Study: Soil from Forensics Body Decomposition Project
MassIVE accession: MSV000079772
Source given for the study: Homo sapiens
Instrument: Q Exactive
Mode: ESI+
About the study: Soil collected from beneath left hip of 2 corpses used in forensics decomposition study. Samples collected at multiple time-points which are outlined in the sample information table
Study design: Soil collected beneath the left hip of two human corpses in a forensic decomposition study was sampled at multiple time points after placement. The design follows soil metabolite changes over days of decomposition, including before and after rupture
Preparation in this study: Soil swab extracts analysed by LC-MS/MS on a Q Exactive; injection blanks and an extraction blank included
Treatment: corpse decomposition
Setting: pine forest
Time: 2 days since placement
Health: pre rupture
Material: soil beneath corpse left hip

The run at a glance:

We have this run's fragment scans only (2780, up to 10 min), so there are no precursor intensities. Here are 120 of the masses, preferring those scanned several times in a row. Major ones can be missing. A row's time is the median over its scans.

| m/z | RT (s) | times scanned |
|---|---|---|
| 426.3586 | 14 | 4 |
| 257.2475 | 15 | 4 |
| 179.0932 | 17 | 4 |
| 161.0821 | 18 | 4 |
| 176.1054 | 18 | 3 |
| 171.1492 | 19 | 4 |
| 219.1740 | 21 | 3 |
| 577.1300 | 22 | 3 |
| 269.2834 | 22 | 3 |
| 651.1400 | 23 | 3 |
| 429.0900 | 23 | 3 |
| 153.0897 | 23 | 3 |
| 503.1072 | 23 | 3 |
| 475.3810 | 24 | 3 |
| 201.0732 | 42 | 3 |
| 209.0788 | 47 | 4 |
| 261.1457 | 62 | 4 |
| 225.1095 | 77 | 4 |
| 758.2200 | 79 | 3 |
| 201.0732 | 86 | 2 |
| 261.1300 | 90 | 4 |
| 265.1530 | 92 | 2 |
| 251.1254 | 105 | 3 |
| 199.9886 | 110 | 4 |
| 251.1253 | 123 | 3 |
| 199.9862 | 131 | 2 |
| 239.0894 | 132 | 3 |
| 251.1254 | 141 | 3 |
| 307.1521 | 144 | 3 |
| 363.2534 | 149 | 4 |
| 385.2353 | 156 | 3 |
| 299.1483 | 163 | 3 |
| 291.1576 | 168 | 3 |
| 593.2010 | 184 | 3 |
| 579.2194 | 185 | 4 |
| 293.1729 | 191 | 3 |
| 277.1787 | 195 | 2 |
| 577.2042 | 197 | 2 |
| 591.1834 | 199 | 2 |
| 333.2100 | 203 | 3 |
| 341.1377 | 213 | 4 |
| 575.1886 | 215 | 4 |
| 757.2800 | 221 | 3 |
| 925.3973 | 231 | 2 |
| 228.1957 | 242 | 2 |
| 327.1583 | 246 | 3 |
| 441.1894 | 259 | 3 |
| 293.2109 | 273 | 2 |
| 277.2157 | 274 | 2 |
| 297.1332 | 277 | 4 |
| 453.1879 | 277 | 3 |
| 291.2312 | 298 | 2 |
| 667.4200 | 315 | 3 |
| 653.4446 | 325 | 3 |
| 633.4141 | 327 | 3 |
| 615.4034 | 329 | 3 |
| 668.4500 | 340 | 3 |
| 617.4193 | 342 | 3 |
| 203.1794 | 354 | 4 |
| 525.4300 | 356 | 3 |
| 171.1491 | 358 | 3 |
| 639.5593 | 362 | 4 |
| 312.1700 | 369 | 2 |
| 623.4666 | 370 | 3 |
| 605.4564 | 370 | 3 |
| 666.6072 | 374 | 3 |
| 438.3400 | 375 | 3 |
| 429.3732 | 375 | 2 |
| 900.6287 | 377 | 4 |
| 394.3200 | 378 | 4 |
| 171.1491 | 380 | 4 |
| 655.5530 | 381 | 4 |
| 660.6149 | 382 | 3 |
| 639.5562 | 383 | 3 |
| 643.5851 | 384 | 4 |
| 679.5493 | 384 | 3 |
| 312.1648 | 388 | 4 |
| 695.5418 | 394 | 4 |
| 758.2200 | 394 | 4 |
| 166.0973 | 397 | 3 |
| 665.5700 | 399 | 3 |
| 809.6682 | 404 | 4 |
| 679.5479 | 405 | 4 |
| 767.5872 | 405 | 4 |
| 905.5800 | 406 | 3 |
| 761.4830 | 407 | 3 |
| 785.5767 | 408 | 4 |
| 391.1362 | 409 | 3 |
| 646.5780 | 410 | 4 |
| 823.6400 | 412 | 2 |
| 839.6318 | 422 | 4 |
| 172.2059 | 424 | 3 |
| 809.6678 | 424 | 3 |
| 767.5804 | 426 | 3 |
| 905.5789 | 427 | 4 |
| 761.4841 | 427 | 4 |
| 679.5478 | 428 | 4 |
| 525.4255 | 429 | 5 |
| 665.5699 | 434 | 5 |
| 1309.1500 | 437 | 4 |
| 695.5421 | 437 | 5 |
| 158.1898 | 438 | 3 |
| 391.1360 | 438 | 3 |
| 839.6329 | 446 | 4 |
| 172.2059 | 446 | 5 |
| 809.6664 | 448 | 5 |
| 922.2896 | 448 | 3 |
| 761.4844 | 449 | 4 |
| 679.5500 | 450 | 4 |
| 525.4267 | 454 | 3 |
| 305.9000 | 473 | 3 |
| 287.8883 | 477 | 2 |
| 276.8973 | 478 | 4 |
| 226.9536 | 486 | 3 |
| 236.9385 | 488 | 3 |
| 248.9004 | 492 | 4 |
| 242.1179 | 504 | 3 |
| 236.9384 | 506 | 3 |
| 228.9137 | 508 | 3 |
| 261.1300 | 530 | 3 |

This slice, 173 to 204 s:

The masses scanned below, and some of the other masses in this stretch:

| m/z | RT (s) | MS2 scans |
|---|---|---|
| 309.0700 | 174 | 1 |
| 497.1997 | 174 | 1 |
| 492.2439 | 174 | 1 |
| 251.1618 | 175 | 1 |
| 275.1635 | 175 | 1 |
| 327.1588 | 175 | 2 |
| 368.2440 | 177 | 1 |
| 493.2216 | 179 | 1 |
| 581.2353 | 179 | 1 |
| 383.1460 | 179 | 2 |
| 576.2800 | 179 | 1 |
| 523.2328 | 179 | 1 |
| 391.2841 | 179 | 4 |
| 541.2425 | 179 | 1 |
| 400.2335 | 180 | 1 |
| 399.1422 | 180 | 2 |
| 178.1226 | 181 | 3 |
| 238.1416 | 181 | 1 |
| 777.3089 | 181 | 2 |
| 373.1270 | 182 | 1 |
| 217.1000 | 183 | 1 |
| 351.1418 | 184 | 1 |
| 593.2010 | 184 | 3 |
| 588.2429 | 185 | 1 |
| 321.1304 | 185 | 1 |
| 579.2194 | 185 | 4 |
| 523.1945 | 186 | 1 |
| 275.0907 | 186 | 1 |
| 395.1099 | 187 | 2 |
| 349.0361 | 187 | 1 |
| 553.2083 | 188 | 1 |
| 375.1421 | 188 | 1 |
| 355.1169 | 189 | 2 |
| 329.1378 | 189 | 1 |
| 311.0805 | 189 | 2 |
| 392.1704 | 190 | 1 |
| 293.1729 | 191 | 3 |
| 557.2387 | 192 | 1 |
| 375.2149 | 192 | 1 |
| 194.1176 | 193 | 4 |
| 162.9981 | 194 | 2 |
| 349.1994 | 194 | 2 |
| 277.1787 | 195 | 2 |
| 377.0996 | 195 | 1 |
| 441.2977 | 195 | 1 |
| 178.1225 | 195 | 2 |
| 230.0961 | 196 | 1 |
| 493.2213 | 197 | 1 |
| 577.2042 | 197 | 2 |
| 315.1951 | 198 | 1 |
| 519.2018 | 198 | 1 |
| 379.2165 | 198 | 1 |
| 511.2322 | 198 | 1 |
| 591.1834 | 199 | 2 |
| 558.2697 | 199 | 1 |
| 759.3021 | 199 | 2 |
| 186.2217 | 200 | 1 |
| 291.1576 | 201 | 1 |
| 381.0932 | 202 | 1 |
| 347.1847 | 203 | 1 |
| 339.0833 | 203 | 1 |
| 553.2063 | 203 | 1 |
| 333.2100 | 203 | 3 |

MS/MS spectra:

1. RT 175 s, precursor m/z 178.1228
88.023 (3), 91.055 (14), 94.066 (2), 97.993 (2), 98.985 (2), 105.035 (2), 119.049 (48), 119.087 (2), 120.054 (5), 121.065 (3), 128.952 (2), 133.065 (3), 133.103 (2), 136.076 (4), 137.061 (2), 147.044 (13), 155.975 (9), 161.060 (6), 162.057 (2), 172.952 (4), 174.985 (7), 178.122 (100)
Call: Ion formula C11H16NO+; adduct and structure open. Confidence 1.00.
Peaks:
  178.122: precursor
  136.076: C8H10NO+ loss of C3H6
  133.065: C9H9O+ loss of C2H7N
  121.065: C8H9O+ loss of C3H7N
  119.049: C8H7O+ loss of C3H9N
  91.055: C7H7+ loss of C4H9NO

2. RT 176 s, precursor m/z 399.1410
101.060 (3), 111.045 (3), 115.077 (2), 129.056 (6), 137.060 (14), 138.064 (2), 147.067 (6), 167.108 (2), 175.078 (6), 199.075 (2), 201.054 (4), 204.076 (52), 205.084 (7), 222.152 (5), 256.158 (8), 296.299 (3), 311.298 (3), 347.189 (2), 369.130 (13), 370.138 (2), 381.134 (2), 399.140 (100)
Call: Ion formula C20H24NaO7+; adduct and structure open. Confidence 0.97.
Peaks:
  399.140: precursor
  369.130: C19H22NaO6+ loss of CH2O
  205.084: C10H14NaO3+
  204.076: C10H13NaO3+•
  201.054: C12H9O3+
  199.075: C13H11O2+
  137.060: C8H9O2+
  111.045: C6H7O2+
  101.060: C5H9O2+

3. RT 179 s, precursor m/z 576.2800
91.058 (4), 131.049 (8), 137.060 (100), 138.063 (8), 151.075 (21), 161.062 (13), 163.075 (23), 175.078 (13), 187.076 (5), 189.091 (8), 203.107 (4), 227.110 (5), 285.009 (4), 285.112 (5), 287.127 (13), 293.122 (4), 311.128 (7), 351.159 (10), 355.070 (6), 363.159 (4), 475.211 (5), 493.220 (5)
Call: Tentatively COc1cc(CC(CO)C(CO)Cc2ccc(OC(CO)C(O)c3ccc(O)c(OC)c3)c(OC)c2)ccc1O or a related isomer (C30H38O10, [M+NH4]+). Confidence 0.52. Likely class: Dibenzylbutane lignans.
Chance of each structure for C30H38O10 [M+NH4]+:
  0.33 COc1cc(CC(CO)C(CO)Cc2ccc(OC(CO)C(O)c3ccc(O)c(OC)c3)c(OC)c2)ccc1O
  0.67 not listed
Peaks:
  475.211: C29H31O6+
  351.159: C22H23O4+
  311.128: C19H19O4+
  293.122: C12H21O8+
  287.127: C17H19O4+
  285.112: C17H17O4+
  189.091: C12H13O2+
  187.076: C12H11O2+
  163.075: C10H11O2+
  151.075: C9H11O2+
  137.060: C8H9O2+
  131.049: C9H7O+

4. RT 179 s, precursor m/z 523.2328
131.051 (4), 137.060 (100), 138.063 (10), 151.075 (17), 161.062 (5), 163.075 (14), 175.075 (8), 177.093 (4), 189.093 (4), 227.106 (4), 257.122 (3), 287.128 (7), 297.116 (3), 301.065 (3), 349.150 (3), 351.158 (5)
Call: Likely formula C30H34O8 ([M+H]+, ion C30H35O8+). Confidence 0.73.
Peaks:
  351.158: C22H23O4+
  287.128: C17H19O4+
  175.075: C11H11O2+
  163.075: C10H11O2+
  151.075: C9H11O2+
  137.060: C8H9O2+

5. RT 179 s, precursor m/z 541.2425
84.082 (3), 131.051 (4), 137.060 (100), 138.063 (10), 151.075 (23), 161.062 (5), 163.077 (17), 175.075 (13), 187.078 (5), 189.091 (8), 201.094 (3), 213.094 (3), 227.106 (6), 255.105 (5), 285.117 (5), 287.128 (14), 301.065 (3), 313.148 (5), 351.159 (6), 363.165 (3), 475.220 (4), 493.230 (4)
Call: Comes out with scan 3, and the two masses fit one molecule, C30H38O10, as [M+NH4]+ there and [M+H-H2O]+ here. That would make the ion C30H37O9+.
Peaks:
  351.159: C22H23O4+
  313.148: C12H25O9+
  287.128: C17H19O4+
  227.106: C15H15O2+
  189.091: C12H13O2+
  175.075: C11H11O2+
  151.075: C9H11O2+
  137.060: C8H9O2+

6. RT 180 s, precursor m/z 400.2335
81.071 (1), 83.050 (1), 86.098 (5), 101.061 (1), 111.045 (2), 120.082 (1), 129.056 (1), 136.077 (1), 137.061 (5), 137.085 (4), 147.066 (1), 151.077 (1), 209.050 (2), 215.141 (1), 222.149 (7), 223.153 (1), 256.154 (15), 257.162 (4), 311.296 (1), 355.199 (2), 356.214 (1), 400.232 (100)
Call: Likely formula C20H33NO7 ([M+H]+, ion C20H34NO7+). Confidence 0.72.
Chance of each structure for C20H33NO7 [M+H]+:
  0.15 CC(C)C(O)(C(=O)OCC1=CCN2CCC(OC(=O)CC(C)(C)O)C12)C(C)O
  0.85 not listed
Peaks:
  400.232: precursor
  355.199: C18H29NO6+•
  256.154: C13H22NO4+
  222.149: C13H20NO2+
  111.045: C6H7O2+
  81.071: C6H9+

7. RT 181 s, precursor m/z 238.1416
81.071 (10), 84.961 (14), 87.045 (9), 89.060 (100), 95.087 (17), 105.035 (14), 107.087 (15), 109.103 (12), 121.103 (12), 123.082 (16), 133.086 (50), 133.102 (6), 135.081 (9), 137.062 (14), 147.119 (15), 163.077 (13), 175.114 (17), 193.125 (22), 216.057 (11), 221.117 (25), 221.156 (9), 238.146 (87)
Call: Fragments with one fitting formula: 89.060 C4H9O2+. Commonly read as 89.060 (polyethylene glycol unit), though other structures fit. No formula scored well. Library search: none.

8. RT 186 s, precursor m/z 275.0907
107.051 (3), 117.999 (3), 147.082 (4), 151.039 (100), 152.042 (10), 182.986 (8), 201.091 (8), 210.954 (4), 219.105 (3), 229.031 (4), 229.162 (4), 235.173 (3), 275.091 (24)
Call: Candidate ion formulas, none certain: C15H15O5+, score 0.11. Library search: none.

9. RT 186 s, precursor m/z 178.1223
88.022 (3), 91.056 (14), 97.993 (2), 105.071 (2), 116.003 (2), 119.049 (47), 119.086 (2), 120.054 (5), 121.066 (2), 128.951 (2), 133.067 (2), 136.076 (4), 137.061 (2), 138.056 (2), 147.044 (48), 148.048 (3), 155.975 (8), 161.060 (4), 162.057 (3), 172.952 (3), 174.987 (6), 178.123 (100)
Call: Ion formula C11H16NO+; adduct and structure open.

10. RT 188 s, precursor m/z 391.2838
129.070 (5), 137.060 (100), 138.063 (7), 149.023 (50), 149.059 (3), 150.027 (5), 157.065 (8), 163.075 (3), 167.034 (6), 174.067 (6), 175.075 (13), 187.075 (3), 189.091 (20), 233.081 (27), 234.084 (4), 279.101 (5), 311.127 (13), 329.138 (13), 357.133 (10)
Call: Ion formula C24H39O4+; adduct and structure open. Confidence 0.98.
Peaks:
  189.091: C12H13O2+
  175.075: C11H11O2+
  167.034: C8H7O4+
  157.065: C11H9O+
  149.023: C8H5O3+
  137.060: C8H9O2+
  129.070: C10H9+

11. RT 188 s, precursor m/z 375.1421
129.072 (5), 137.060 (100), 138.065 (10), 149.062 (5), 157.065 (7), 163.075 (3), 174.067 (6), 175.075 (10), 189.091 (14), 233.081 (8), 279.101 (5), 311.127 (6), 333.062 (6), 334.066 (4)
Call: Tentative: Nortrachelogenin (C20H22O7, [M+H]+), COc1cc(CC2COC(=O)C2(O)Cc2ccc(O)c(OC)c2)ccc1O, or a close isomer. (Furanoid lignans).
Peaks:
  311.127: C19H19O4+ loss of CH2O2 + H2O
  279.101: C18H15O3+
  233.081: C13H13O4+
  189.091: C12H13O2+
  175.075: C11H11O2+
  163.075: C10H11O2+
  157.065: C11H9O+
  137.060: C8H9O2+

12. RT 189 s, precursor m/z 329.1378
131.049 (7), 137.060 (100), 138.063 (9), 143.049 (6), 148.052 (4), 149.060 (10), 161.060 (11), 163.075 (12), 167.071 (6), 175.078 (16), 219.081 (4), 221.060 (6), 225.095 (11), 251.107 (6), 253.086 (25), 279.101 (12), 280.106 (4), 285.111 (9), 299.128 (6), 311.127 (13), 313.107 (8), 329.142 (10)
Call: Ion formula C19H21O5+; adduct and structure open. Confidence 0.98.
Peaks:
  329.142: precursor
  313.107: C18H17O5+ loss of CH4
  311.127: C19H19O4+ loss of H2O
  299.128: C18H19O4+ loss of CH2O
  285.111: C17H17O4+ loss of C2H4O
  279.101: C18H15O3+
  253.086: C16H13O3+ loss of C3H8O2
  251.107: C17H15O2+ loss of C2H6O3
  219.081: C16H11O+
  167.071: C9H11O3+
  163.075: C10H11O2+
  161.060: C10H9O2+
  149.060: C9H9O2+
  143.049: C10H7O+
  137.060: C8H9O2+
  131.049: C9H7O+

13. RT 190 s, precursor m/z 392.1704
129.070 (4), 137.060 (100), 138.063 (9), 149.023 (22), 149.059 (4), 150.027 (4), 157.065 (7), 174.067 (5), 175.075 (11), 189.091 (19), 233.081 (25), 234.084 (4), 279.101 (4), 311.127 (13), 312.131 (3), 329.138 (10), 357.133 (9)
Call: Tentative: Nortrachelogenin (C20H22O7, [M+NH4]+), COc1cc(CC2COC(=O)C2(O)Cc2ccc(O)c(OC)c2)ccc1O, or a close isomer. (Lignans, neolignans and related compounds > Furanoid lignans).
Peaks:
  357.133: C20H21O6+ loss of H2O + NH3
  329.138: C19H21O5+ loss of CH5NO2
  311.127: C19H19O4+
  279.101: C18H15O3+
  233.081: C13H13O4+
  189.091: C12H13O2+
  175.075: C11H11O2+
  157.065: C11H9O+
  149.059: C9H9O2+
  137.060: C8H9O2+
  129.070: C10H9+

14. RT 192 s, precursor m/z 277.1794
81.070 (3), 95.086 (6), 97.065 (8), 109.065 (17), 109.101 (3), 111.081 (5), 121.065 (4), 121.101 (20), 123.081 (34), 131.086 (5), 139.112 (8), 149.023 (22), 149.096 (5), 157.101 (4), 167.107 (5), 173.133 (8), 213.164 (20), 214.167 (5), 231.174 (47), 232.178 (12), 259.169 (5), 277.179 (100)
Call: Ion formula C17H25O3+; adduct and structure open. Confidence 1.00.
Peaks:
  277.179: precursor
  259.169: C17H23O2+ loss of H2O
  231.174: C16H23O+ loss of CH2O2
  213.164: C16H21+ loss of CH2O2 + H2O
  173.133: C13H17+
  167.107: C10H15O2+
  157.101: C12H13+
  149.096: C10H13O+
  149.023: C8H5O3+
  139.112: C9H15O+
  131.086: C10H11+
  123.081: C8H11O+
  121.101: C9H13+
  121.065: C8H9O+
  111.081: C7H11O+
  109.101: C8H13+
  109.065: C7H9O+
  97.065: C6H9O+
  95.086: C7H11+
  81.070: C6H9+

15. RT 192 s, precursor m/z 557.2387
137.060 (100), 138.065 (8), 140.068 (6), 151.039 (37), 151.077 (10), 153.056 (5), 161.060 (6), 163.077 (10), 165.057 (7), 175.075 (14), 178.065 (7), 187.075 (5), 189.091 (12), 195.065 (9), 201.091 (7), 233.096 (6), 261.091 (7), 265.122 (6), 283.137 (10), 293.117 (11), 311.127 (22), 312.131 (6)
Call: Likely formula C30H36O10 ([M+H]+, ion C30H37O10+). Confidence 0.89.
Peaks:
  311.127: C19H19O4+
  293.117: C19H17O3+
  265.122: C18H17O2+
  261.091: C18H13O2+
  233.096: C17H13O+
  201.091: C13H13O2+
  195.065: C10H11O4+
  189.091: C12H13O2+
  187.075: C12H11O2+
  175.075: C11H11O2+
  161.060: C10H9O2+
  151.039: C8H7O3+
  137.060: C8H9O2+

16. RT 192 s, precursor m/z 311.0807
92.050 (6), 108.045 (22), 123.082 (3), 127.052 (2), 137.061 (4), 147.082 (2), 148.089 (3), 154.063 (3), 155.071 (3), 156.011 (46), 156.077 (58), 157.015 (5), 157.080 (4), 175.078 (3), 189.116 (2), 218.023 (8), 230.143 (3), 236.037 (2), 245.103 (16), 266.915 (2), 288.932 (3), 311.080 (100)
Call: Tentative: Sulfadimethoxine (C12H14N4O4S, [M+H]+), Nc1ccc(S(=O)(=O)Nc2cc(OC)nc(OC)n2)cc1, or a close isomer. Alternative with the same formula: Sulfadoxine (COc1ncnc(NS(=O)(=O)c2ccc(N)cc2)c1OC). Compound class: Benzene and substituted derivatives.
Peaks:
  311.080: precursor
  245.103: C12H13N4O2+ loss of H2O2S
  236.037: C11H10NO3S+ loss of CH5N3O
  218.023: C6H8N3O4S+ loss of C6H7N
  156.077: C6H10N3O2+
  156.011: C6H6NO2S+
  155.071: C8H11O3+
  108.045: C6H6NO+
  92.050: C6H6N+

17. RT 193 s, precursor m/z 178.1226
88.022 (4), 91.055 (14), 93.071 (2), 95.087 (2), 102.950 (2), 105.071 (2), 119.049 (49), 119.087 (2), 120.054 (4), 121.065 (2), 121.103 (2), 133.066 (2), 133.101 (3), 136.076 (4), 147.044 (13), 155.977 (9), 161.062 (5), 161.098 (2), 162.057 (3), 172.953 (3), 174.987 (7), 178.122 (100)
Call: Ion formula C11H16NO+; adduct and structure open. Confidence 1.00.
Peaks:
  178.122: precursor
  136.076: C8H10NO+ loss of C3H6
  133.101: C10H13+ loss of CH3NO
  121.065: C8H9O+ loss of C3H7N
  119.049: C8H7O+ loss of C3H9N
  91.055: C7H7+ loss of C4H9NO

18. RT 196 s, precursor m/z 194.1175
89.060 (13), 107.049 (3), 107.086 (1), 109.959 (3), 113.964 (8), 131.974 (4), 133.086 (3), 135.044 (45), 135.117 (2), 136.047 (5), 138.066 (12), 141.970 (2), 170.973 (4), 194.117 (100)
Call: Ion formula C11H16NO2+; adduct and structure open. Confidence 0.99.
Peaks:
  194.117: precursor
  135.044: C8H7O2+ loss of C3H9N
  107.049: C7H7O+ loss of C4H9NO

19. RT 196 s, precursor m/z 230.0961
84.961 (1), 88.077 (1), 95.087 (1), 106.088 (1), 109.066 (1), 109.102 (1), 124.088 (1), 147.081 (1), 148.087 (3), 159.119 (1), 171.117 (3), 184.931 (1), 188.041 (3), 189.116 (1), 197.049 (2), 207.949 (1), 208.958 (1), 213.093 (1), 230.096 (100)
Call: No formula scored well. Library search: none.

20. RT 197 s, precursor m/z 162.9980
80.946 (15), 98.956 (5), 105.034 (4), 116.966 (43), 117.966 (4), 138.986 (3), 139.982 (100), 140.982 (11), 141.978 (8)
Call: Likely inorganic or metal-containing ion. Confidence 0.80.

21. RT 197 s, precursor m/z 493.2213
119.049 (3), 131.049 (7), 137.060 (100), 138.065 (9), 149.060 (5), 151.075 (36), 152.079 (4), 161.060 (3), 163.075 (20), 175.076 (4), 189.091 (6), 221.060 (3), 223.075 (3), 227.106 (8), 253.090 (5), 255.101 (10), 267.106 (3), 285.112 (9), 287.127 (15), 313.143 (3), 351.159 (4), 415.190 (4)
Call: Tentative composition C29H33O7+. Confidence 0.81.
Peaks:
  351.159: C22H23O4+
  287.127: C17H19O4+
  285.112: C17H17O4+
  255.101: C16H15O3+
  227.106: C15H15O2+
  189.091: C12H13O2+
  175.076: C11H11O2+
  163.075: C10H11O2+
  151.075: C9H11O2+
  149.060: C9H9O2+
  137.060: C8H9O2+
  131.049: C9H7O+

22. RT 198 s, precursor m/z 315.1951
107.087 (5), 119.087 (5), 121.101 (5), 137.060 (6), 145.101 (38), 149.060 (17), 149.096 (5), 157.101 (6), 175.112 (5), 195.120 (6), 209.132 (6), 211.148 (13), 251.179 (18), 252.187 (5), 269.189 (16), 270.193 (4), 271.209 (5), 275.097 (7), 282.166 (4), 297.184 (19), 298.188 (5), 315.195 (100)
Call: Ion formula C20H27O3+; adduct and structure open. Confidence 1.00. Likely class: Prenol lipids.
Peaks:
  315.195: precursor
  297.184: C20H25O2+ loss of H2O
  269.189: C19H25O+ loss of CH2O2
  252.187: C19H24+•
  251.179: C19H23+ loss of CH2O2 + H2O
  211.148: C16H19+
  209.132: C16H17+
  175.112: C12H15O+
  157.101: C12H13+
  149.096: C10H13O+
  149.060: C9H9O2+
  145.101: C11H13+
  137.060: C8H9O2+
  121.101: C9H13+

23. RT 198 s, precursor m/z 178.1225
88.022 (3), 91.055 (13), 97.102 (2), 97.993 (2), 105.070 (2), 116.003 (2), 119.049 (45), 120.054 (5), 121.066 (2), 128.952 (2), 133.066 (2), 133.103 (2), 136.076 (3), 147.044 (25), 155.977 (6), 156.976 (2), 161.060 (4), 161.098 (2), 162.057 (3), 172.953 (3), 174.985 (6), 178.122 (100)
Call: Ion formula C11H16NO+; adduct and structure open. Confidence 1.00.
Peaks:
  178.122: precursor
  136.076: C8H10NO+ loss of C3H6
  119.049: C8H7O+ loss of C3H9N
  105.070: C8H9+ loss of C3H7NO
  97.102: C7H13+ loss of C4H3NO
  91.055: C7H7+ loss of C4H9NO

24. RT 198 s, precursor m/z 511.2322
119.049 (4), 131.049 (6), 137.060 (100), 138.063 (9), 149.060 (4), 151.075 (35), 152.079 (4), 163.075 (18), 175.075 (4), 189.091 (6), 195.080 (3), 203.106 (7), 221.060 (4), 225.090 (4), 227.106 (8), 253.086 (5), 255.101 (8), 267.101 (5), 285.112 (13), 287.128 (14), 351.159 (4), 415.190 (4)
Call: Tentative composition C29H35O8+. Confidence 0.69.
Peaks:
  351.159: C22H23O4+
  287.128: C17H19O4+
  285.112: C17H17O4+
  267.101: C17H15O3+
  255.101: C16H15O3+
  253.086: C16H13O3+
  227.106: C15H15O2+
  221.060: C15H9O2+
  203.106: C13H15O2+
  189.091: C12H13O2+
  163.075: C10H11O2+
  151.075: C9H11O2+
  137.060: C8H9O2+
  131.049: C9H7O+

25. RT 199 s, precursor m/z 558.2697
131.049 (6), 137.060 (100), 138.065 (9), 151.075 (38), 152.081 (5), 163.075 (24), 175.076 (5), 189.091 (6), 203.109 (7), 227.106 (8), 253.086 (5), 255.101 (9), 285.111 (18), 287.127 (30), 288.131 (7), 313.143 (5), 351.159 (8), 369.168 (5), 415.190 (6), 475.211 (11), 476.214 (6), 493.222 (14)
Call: Likely formula C30H36O9 ([M+NH4]+, ion C30H40NO9+). Confidence 0.97.
Chance of each structure for C30H36O9 [M+NH4]+:
  0.21 COc1cc(CC(CO)C(CO)Cc2cc(OC)c3c(c2)C(CO)C(c2ccc(O)c(OC)c2)O3)ccc1O
  0.79 not listed
Peaks:
  493.222: C29H33O7+
  475.211: C29H31O6+
  415.190: C27H27O4+
  351.159: C22H23O4+
  313.143: C19H21O4+
  287.127: C17H19O4+
  285.111: C17H17O4+
  255.101: C16H15O3+
  253.086: C16H13O3+
  227.106: C15H15O2+
  189.091: C12H13O2+
  175.076: C11H11O2+
  163.075: C10H11O2+
  151.075: C9H11O2+
  137.060: C8H9O2+
  131.049: C9H7O+

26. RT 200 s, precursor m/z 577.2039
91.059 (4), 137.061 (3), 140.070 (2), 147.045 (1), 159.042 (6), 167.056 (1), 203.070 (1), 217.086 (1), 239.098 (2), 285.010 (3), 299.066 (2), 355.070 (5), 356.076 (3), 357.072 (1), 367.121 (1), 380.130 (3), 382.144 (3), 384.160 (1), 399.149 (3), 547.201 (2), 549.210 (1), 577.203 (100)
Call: Mass differences fit CO to 549.210. No formula scored well. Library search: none.

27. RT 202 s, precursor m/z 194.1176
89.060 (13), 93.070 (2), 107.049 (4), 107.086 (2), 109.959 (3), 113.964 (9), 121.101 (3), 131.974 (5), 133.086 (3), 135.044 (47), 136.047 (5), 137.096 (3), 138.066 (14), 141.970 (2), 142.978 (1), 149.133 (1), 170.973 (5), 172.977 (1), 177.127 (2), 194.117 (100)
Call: Ion formula C11H16NO2+; adduct and structure open. Confidence 0.99.
Peaks:
  194.117: precursor
  137.096: C9H13O+ loss of C2H3NO
  135.044: C8H7O2+ loss of C3H9N
  121.101: C9H13+ loss of C2H3NO2
  107.049: C7H7O+ loss of C4H9NO

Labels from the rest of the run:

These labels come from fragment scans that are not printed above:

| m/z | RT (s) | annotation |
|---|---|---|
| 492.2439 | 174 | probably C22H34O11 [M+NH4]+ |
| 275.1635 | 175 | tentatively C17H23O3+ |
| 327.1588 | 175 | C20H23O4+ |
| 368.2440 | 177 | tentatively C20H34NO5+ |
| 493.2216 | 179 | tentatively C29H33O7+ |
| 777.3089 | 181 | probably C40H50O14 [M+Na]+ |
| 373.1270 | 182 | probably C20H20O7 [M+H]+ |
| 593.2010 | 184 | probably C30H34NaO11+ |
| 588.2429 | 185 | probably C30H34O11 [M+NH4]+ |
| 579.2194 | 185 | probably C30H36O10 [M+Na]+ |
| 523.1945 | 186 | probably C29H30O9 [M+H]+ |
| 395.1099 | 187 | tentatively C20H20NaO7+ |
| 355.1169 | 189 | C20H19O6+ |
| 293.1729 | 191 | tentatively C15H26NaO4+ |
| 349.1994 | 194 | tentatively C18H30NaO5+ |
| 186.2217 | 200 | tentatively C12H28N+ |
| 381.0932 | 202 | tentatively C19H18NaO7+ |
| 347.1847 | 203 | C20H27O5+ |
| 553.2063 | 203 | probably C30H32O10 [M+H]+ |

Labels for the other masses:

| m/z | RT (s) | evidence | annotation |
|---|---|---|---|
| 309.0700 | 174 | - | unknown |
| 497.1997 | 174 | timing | probably [M+Na]+ of the molecule that gives 492.2439 (C22H34O11) |
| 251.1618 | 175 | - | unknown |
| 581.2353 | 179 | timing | probably [M+Na]+ of the molecule that gives 576.2800 (C30H38O10) |
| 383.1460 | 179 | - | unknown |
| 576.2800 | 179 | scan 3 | tentatively COc1cc(CC(CO)C(CO)Cc2ccc(OC(CO)C(O)c3ccc(O)c(OC)c3)c(OC)c2)ccc1O or an isomer, C30H38O10 [M+NH4]+ |
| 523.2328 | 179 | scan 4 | probably C30H34O8 [M+H]+ |
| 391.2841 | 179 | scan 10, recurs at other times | C24H39O4+ (perhaps background, or a peak's tail) |
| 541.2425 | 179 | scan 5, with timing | probably [M+H-H2O]+ of the molecule that gives 576.2800 (C30H38O10) |
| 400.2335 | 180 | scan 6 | probably C20H33NO7 [M+H]+ |
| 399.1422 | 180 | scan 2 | C20H24NaO7+ |
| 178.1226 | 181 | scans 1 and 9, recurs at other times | C11H16NO+ (perhaps background, or a peak's tail) |
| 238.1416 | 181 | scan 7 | unknown |
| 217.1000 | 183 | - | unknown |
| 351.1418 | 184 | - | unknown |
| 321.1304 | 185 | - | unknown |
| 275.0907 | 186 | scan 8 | unknown |
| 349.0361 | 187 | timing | probably [M+K]+ of the molecule that gives 311.0805 (tentatively Sulfadimethoxine or an isomer), often an added standard |
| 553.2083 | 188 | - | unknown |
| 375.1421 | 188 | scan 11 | tentatively Nortrachelogenin or an isomer, C20H22O7 [M+H]+ |
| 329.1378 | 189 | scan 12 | C19H21O5+ |
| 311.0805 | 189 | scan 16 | tentatively Sulfadimethoxine or an isomer, C12H14N4O4S [M+H]+, often an added standard |
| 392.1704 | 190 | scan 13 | tentatively Nortrachelogenin or an isomer, C20H22O7 [M+NH4]+ |
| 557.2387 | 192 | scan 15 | probably C30H36O10 [M+H]+ |
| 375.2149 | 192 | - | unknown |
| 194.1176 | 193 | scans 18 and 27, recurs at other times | C11H16NO2+ (perhaps background, or a peak's tail) |
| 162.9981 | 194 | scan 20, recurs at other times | probably an inorganic or metal-containing ion (perhaps background, or a peak's tail) |
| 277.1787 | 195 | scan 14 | C17H25O3+ |
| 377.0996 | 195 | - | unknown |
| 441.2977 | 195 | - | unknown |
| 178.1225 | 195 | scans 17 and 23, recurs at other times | C11H16NO+ (perhaps background, or a peak's tail) |
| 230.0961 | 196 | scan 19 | unknown |
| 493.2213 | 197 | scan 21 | tentatively C29H33O7+ |
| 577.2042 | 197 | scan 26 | unknown |
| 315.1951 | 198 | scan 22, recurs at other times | C20H27O3+ (perhaps background, or a peak's tail) |
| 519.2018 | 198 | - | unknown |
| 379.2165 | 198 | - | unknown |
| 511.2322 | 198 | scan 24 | tentatively C29H35O8+ |
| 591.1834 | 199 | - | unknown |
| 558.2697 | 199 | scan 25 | probably C30H36O9 [M+NH4]+ |
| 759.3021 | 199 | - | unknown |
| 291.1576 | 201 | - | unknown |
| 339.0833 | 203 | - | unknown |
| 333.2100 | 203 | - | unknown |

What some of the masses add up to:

- At 174 s, 2 masses probably come from one molecule, C22H34O11: 492.2439 [M+NH4]+ and 497.1997 [M+Na]+.
- At 179 s, 3 masses probably come from one molecule, tentatively COc1cc(CC(CO)C(CO)Cc2ccc(OC(CO)C(O)c3ccc(O)c(OC)c3)c(OC)c2)ccc1O or an isomer (C30H38O10): 576.2800 [M+NH4]+, 581.2353 [M+Na]+ and 541.2425 [M+H-H2O]+.
- At 189 s, 2 masses probably come from one molecule, tentatively Sulfadimethoxine or an isomer (C12H14N4O4S), often an added standard: 311.0805 [M+H]+ and 349.0361 [M+K]+.